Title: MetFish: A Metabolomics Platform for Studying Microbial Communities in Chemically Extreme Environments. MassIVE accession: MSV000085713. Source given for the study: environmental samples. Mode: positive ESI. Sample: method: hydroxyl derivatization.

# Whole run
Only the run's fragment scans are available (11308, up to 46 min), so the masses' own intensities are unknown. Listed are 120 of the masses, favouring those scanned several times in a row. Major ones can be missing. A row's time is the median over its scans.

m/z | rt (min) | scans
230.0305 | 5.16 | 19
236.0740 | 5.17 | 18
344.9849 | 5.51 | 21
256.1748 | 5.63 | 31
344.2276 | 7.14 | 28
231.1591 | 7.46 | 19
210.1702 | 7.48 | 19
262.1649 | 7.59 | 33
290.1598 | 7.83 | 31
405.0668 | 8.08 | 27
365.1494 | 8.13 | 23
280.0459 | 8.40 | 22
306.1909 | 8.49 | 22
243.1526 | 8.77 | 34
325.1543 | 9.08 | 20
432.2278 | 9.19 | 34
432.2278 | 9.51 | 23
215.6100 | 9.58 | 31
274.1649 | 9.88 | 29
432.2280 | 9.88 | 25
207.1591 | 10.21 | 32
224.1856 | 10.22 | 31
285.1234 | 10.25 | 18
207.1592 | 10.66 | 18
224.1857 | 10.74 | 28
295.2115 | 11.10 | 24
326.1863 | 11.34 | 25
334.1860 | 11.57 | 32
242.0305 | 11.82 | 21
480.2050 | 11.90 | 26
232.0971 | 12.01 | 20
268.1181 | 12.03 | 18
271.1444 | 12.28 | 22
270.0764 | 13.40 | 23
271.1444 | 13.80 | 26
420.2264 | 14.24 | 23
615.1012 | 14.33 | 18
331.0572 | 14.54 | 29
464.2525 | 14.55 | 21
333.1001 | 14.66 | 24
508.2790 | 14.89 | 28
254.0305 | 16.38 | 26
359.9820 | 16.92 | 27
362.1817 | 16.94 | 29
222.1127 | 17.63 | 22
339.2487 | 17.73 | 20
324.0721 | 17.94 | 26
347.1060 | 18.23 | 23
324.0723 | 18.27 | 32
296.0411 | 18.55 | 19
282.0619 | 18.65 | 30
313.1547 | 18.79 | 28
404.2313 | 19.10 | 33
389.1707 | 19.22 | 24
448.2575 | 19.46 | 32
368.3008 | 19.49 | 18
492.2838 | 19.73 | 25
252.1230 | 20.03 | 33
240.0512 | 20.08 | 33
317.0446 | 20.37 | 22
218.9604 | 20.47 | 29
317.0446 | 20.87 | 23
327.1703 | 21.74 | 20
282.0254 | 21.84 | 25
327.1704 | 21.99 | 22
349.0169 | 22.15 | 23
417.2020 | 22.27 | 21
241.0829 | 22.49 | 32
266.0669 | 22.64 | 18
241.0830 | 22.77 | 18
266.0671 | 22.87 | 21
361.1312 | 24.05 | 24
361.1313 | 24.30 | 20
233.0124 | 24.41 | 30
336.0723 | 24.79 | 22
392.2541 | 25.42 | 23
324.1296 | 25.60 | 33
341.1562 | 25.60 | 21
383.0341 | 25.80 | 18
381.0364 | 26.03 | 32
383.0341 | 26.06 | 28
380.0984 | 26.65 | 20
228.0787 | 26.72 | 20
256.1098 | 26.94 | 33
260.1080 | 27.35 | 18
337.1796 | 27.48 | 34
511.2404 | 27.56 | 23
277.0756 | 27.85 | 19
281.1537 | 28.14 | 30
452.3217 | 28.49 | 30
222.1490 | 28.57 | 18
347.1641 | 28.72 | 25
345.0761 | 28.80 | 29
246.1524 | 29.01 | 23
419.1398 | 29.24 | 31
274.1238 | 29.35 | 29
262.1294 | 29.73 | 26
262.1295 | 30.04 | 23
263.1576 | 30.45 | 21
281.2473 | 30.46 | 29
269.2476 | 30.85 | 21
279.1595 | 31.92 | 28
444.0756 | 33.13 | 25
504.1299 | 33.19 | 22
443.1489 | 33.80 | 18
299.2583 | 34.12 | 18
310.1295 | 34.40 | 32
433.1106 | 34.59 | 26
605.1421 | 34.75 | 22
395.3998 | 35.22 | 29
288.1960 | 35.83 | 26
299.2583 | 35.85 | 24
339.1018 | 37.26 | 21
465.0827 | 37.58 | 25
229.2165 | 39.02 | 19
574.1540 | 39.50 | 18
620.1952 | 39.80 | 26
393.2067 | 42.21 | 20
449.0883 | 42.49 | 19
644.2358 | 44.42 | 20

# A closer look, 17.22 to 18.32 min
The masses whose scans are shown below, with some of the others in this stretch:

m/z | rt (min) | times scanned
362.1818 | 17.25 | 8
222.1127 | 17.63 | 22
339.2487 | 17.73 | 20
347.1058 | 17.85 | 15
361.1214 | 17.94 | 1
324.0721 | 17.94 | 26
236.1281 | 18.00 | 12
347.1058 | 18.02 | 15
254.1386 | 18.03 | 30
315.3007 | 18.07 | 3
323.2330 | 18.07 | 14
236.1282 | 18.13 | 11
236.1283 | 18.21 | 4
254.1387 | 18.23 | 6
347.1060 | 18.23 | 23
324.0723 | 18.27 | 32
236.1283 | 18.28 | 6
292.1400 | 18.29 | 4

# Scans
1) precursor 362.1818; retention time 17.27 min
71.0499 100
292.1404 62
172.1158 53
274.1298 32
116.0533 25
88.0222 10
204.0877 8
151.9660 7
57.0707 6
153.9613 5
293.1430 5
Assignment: By mass alone: 71.0499 C4H7O+. Candidate ion formulas, none certain: C17H32NO3S2+ 0.15. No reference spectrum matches.

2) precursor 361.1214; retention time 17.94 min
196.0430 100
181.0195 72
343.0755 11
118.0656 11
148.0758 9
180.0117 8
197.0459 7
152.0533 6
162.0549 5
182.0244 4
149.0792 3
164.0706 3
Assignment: Likely formula C18H20N2O4S ([M+H]+, ion C18H21N2O4S+). Estimated probability 0.84.
Candidates for C18H20N2O4S [M+H]+, with the chance of each: CN(C)c1ccc(C(=O)O)cc1Sc1cc(C(=O)O)ccc1N(C)C (in silico), p=6%; CN(C)c1cc(C(=O)O)ccc1Sc1ccc(C(=O)O)cc1N(C)C (in silico), p=4%; none of these, p=90%
Fragment ions: 118.0656 = C8H8N+; 148.0758 = C9H10NO+; 152.0533 = C8H10NS+; 162.0549 = C9H8NO2+; 180.0117 = C8H6NO2S+; 181.0195 = C8H7NO2S+•; 196.0430 = C9H10NO2S+

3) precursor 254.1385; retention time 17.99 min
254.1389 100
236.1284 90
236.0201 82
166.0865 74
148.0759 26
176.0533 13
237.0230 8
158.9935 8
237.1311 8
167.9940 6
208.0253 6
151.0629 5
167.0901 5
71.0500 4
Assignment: Likely formula C13H19NO4 ([M+H]+, ion C13H20NO4+). Estimated probability 0.95. Class: Benzene and substituted derivatives.
Fragment ions: 71.0500 = C4H7O+; 148.0759 = C9H10NO+; 166.0865 = C9H12NO2+; 236.1284 = C13H18NO3+; 254.1389 = precursor

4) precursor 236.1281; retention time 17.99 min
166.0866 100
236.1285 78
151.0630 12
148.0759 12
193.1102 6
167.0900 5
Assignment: Composition C13H18NO3+; not identified further. Estimated probability 1.00.
Fragment ions: 148.0759 = C9H10NO+; 151.0630 = C8H9NO2+•; 166.0866 = C9H12NO2+; 236.1285 = precursor

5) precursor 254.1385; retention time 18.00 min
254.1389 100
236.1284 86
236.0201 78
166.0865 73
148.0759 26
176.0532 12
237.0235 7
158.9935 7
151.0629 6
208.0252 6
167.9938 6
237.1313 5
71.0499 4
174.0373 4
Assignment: Likely formula C13H19NO4 ([M+H]+, ion C13H20NO4+). Estimated probability 0.95. Class: Benzene and substituted derivatives.
Fragment ions: 71.0499 = C4H7O+; 148.0759 = C9H10NO+; 166.0865 = C9H12NO2+; 236.1284 = C13H18NO3+; 254.1389 = precursor

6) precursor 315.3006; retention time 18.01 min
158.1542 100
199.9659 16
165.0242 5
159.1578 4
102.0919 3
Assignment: Composition C18H39N2O2+; not identified further. Estimated probability 0.95.
Fragment ions: 158.1542 = C9H20NO+

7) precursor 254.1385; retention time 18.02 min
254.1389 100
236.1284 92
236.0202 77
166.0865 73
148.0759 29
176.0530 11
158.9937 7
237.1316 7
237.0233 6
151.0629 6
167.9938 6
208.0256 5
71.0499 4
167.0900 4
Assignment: Likely formula C13H19NO4 ([M+H]+, ion C13H20NO4+). Estimated probability 0.95. Class: Benzene and substituted derivatives.
Fragment ions: 71.0499 = C4H7O+; 148.0759 = C9H10NO+; 166.0865 = C9H12NO2+; 236.1284 = C13H18NO3+; 254.1389 = precursor

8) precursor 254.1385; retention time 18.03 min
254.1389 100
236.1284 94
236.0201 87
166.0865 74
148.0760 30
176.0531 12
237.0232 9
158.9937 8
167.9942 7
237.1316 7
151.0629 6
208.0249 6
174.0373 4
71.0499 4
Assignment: Likely formula C13H19NO4 ([M+H]+, ion C13H20NO4+). Estimated probability 0.95. Class: Benzene and substituted derivatives.
Fragment ions: 148.0760 = C9H10NO+; 166.0865 = C9H12NO2+; 236.1284 = C13H18NO3+; 254.1389 = precursor

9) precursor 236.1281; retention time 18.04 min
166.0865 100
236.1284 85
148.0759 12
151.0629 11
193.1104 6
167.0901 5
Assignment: Composition C13H18NO3+; not identified further. Estimated probability 1.00.
Fragment ions: 148.0759 = C9H10NO+; 151.0629 = C8H9NO2+•; 166.0865 = C9H12NO2+; 236.1284 = precursor

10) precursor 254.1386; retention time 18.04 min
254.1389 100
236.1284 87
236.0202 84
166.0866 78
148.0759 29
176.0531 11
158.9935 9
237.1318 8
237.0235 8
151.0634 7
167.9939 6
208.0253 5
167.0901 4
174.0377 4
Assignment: Likely formula C13H19NO4 ([M+H]+, ion C13H20NO4+). Estimated probability 0.95. Class: Benzene and substituted derivatives.
Fragment ions: 148.0759 = C9H10NO+; 166.0866 = C9H12NO2+; 236.1284 = C13H18NO3+; 254.1389 = precursor

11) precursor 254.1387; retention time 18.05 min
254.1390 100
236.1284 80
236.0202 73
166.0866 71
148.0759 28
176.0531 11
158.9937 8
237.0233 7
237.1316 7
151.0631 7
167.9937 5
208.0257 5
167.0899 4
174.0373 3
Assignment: Likely formula C13H19NO4 ([M+H]+, ion C13H20NO4+). Estimated probability 0.95. Class: Benzene and substituted derivatives.
Fragment ions: 148.0759 = C9H10NO+; 166.0866 = C9H12NO2+; 236.1284 = C13H18NO3+; 254.1390 = precursor

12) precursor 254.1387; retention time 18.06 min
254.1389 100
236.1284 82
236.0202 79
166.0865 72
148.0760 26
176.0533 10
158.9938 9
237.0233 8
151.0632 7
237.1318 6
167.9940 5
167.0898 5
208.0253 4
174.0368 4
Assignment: Likely formula C13H19NO4 ([M+H]+, ion C13H20NO4+). Estimated probability 0.95. Class: Benzene and substituted derivatives.
Fragment ions: 148.0760 = C9H10NO+; 166.0865 = C9H12NO2+; 236.1284 = C13H18NO3+; 254.1389 = precursor

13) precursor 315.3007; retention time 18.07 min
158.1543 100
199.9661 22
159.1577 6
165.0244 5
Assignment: Composition C18H39N2O2+; not identified further. Estimated probability 0.95.
Fragment ions: 158.1543 = C9H20NO+

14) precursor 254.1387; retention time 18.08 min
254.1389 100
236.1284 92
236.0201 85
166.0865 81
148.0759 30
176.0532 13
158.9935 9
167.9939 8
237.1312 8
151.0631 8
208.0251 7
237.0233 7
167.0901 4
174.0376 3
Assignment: Likely formula C13H19NO4 ([M+H]+, ion C13H20NO4+). Estimated probability 0.95. Class: Benzene and substituted derivatives.
Fragment ions: 148.0759 = C9H10NO+; 166.0865 = C9H12NO2+; 236.1284 = C13H18NO3+; 254.1389 = precursor

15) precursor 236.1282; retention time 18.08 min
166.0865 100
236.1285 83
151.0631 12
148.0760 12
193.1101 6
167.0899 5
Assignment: Composition C13H18NO3+; not identified further. Estimated probability 1.00.
Fragment ions: 148.0760 = C9H10NO+; 151.0631 = C8H9NO2+•; 166.0865 = C9H12NO2+; 236.1285 = precursor

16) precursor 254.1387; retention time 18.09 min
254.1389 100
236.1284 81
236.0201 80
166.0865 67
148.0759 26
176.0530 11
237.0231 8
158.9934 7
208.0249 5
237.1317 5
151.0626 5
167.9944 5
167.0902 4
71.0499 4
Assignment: Likely formula C13H19NO4 ([M+H]+, ion C13H20NO4+). Estimated probability 0.95. Class: Benzene and substituted derivatives.
Fragment ions: 71.0499 = C4H7O+; 148.0759 = C9H10NO+; 166.0865 = C9H12NO2+; 236.1284 = C13H18NO3+; 254.1389 = precursor

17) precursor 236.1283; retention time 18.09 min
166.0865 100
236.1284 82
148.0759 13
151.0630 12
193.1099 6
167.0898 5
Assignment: Composition C13H18NO3+; not identified further. Estimated probability 1.00.
Fragment ions: 148.0759 = C9H10NO+; 151.0630 = C8H9NO2+•; 166.0865 = C9H12NO2+; 236.1284 = precursor

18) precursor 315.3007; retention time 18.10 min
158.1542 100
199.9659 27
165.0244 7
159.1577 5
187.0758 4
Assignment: Composition C18H39N2O2+; not identified further. Estimated probability 0.95.
Fragment ions: 158.1542 = C9H20NO+

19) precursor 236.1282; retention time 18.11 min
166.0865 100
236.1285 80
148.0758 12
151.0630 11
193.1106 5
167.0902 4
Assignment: Composition C13H18NO3+; not identified further. Estimated probability 1.00.
Fragment ions: 148.0758 = C9H10NO+; 151.0630 = C8H9NO2+•; 166.0865 = C9H12NO2+; 236.1285 = precursor

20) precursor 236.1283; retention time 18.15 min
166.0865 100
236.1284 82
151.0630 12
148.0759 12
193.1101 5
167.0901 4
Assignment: Composition C13H18NO3+; not identified further. Estimated probability 1.00.
Fragment ions: 148.0759 = C9H10NO+; 151.0630 = C8H9NO2+•; 166.0865 = C9H12NO2+; 236.1284 = precursor

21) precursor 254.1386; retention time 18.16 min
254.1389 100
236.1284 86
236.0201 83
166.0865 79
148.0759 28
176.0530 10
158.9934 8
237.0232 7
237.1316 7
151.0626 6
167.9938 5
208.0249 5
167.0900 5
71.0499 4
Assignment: Likely formula C13H19NO4 ([M+H]+, ion C13H20NO4+). Estimated probability 0.95. Class: Benzene and substituted derivatives.
Fragment ions: 71.0499 = C4H7O+; 148.0759 = C9H10NO+; 166.0865 = C9H12NO2+; 236.1284 = C13H18NO3+; 254.1389 = precursor

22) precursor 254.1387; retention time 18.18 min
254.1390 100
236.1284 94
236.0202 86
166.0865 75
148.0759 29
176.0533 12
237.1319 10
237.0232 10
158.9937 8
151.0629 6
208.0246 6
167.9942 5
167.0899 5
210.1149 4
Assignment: Likely formula C13H19NO4 ([M+H]+, ion C13H20NO4+). Estimated probability 0.95. Class: Benzene and substituted derivatives.
Fragment ions: 148.0759 = C9H10NO+; 166.0865 = C9H12NO2+; 236.1284 = C13H18NO3+; 254.1390 = precursor

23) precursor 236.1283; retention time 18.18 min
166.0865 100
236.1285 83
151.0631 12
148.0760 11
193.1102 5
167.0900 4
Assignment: Composition C13H18NO3+; not identified further. Estimated probability 1.00.
Fragment ions: 148.0760 = C9H10NO+; 151.0631 = C8H9NO2+•; 166.0865 = C9H12NO2+; 236.1285 = precursor

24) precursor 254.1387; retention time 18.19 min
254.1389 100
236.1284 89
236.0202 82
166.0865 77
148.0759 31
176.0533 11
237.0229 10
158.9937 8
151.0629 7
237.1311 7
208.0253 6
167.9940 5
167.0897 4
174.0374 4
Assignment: Likely formula C13H19NO4 ([M+H]+, ion C13H20NO4+). Estimated probability 0.95. Class: Benzene and substituted derivatives.
Fragment ions: 148.0759 = C9H10NO+; 166.0865 = C9H12NO2+; 236.1284 = C13H18NO3+; 254.1389 = precursor

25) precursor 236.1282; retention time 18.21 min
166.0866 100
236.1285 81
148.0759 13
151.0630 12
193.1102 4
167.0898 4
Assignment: Composition C13H18NO3+; not identified further. Estimated probability 1.00.
Fragment ions: 148.0759 = C9H10NO+; 151.0630 = C8H9NO2+•; 166.0866 = C9H12NO2+; 236.1285 = precursor

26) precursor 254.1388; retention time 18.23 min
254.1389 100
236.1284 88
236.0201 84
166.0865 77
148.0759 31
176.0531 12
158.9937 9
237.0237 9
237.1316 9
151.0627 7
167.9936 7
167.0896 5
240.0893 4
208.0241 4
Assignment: Likely formula C13H19NO4 ([M+H]+, ion C13H20NO4+). Estimated probability 0.95. Class: Benzene and substituted derivatives.
Fragment ions: 148.0759 = C9H10NO+; 166.0865 = C9H12NO2+; 236.1284 = C13H18NO3+; 254.1389 = precursor

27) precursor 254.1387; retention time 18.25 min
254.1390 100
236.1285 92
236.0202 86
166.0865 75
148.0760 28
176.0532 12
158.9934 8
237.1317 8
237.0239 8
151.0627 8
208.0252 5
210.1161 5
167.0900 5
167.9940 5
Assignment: Likely formula C13H19NO4 ([M+H]+, ion C13H20NO4+). Estimated probability 0.95. Class: Benzene and substituted derivatives.
Fragment ions: 148.0760 = C9H10NO+; 166.0865 = C9H12NO2+; 236.1285 = C13H18NO3+; 254.1390 = precursor

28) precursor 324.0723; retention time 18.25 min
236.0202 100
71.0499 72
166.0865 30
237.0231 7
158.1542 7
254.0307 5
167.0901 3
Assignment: Ion C15H18NO3S2+; neutral C15H17NO3S2, RDBE 8; structure open.
Fragment ions: 71.0499 = C4H7O+; 166.0865 = C9H12NO2+; 236.0202 = C11H10NOS2+; 254.0307 = C11H12NO2S2+

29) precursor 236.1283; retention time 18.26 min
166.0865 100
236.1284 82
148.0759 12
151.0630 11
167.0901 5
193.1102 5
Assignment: Composition C13H18NO3+; not identified further. Estimated probability 1.00.
Fragment ions: 148.0759 = C9H10NO+; 151.0630 = C8H9NO2+•; 166.0865 = C9H12NO2+; 236.1284 = precursor

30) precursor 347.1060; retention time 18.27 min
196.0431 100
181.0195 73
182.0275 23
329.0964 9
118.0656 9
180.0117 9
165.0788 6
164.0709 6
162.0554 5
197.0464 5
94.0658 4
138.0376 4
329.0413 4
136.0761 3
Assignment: Likely formula C17H18N2O4S ([M+H]+, ion C17H19N2O4S+). Estimated probability 0.73.
Fragment ions: 94.0658 = C6H8N+; 118.0656 = C8H8N+; 138.0376 = C7H8NS+; 162.0554 = C9H8NO2+; 164.0709 = C9H10NO2+; 180.0117 = C8H6NO2S+; 181.0195 = C8H7NO2S+•; 182.0275 = C8H8NO2S+; 196.0431 = C9H10NO2S+; 329.0964 = C17H17N2O3S+

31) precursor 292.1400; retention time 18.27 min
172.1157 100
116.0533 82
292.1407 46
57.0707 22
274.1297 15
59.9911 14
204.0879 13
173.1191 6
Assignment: Composition C13H26NO2S2+; not identified further. Estimated probability 1.00.
Fragment ions: 57.0707 = C4H9+; 59.9911 = CH2NS+; 116.0533 = C5H10NS+; 172.1157 = C9H18NS+; 204.0879 = C9H18NS2+; 274.1297 = C13H24NOS2+; 292.1407 = precursor

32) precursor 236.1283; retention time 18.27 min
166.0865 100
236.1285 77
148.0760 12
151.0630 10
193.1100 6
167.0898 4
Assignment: Composition C13H18NO3+; not identified further. Estimated probability 1.00.
Fragment ions: 148.0760 = C9H10NO+; 151.0630 = C8H9NO2+•; 166.0865 = C9H12NO2+; 236.1285 = precursor

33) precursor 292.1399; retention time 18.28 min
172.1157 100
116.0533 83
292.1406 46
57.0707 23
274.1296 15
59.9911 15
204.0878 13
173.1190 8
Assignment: Composition C13H26NO2S2+; not identified further. Estimated probability 1.00.
Fragment ions: 57.0707 = C4H9+; 59.9911 = CH2NS+; 116.0533 = C5H10NS+; 172.1157 = C9H18NS+; 204.0878 = C9H18NS2+; 292.1406 = precursor

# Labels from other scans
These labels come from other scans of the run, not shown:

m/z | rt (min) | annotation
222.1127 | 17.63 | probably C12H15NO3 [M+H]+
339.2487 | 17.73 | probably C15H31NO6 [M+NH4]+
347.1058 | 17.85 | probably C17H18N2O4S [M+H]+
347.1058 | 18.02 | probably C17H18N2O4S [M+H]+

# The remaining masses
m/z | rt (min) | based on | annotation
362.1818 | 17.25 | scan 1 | unlabelled
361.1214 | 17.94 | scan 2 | probably C18H20N2O4S [M+H]+
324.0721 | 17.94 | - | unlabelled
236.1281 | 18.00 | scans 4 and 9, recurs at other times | C13H18NO3+ (perhaps background, or a peak's tail)
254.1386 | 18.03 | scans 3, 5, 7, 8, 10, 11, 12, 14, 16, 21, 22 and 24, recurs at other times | probably C13H19NO4 [M+H]+ (perhaps background, or a peak's tail)
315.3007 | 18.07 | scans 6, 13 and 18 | C18H39N2O2+
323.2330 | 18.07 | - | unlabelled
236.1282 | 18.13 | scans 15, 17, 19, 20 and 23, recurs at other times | C13H18NO3+ (perhaps background, or a peak's tail)
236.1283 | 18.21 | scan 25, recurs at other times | C13H18NO3+ (perhaps background, or a peak's tail)
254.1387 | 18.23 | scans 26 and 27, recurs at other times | probably C13H19NO4 [M+H]+ (perhaps background, or a peak's tail)
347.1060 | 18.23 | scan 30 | probably C17H18N2O4S [M+H]+
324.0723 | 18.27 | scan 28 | C15H18NO3S2+
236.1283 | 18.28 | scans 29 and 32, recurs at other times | C13H18NO3+ (perhaps background, or a peak's tail)
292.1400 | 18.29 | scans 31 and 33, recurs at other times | C13H26NO2S2+ (perhaps background, or a peak's tail)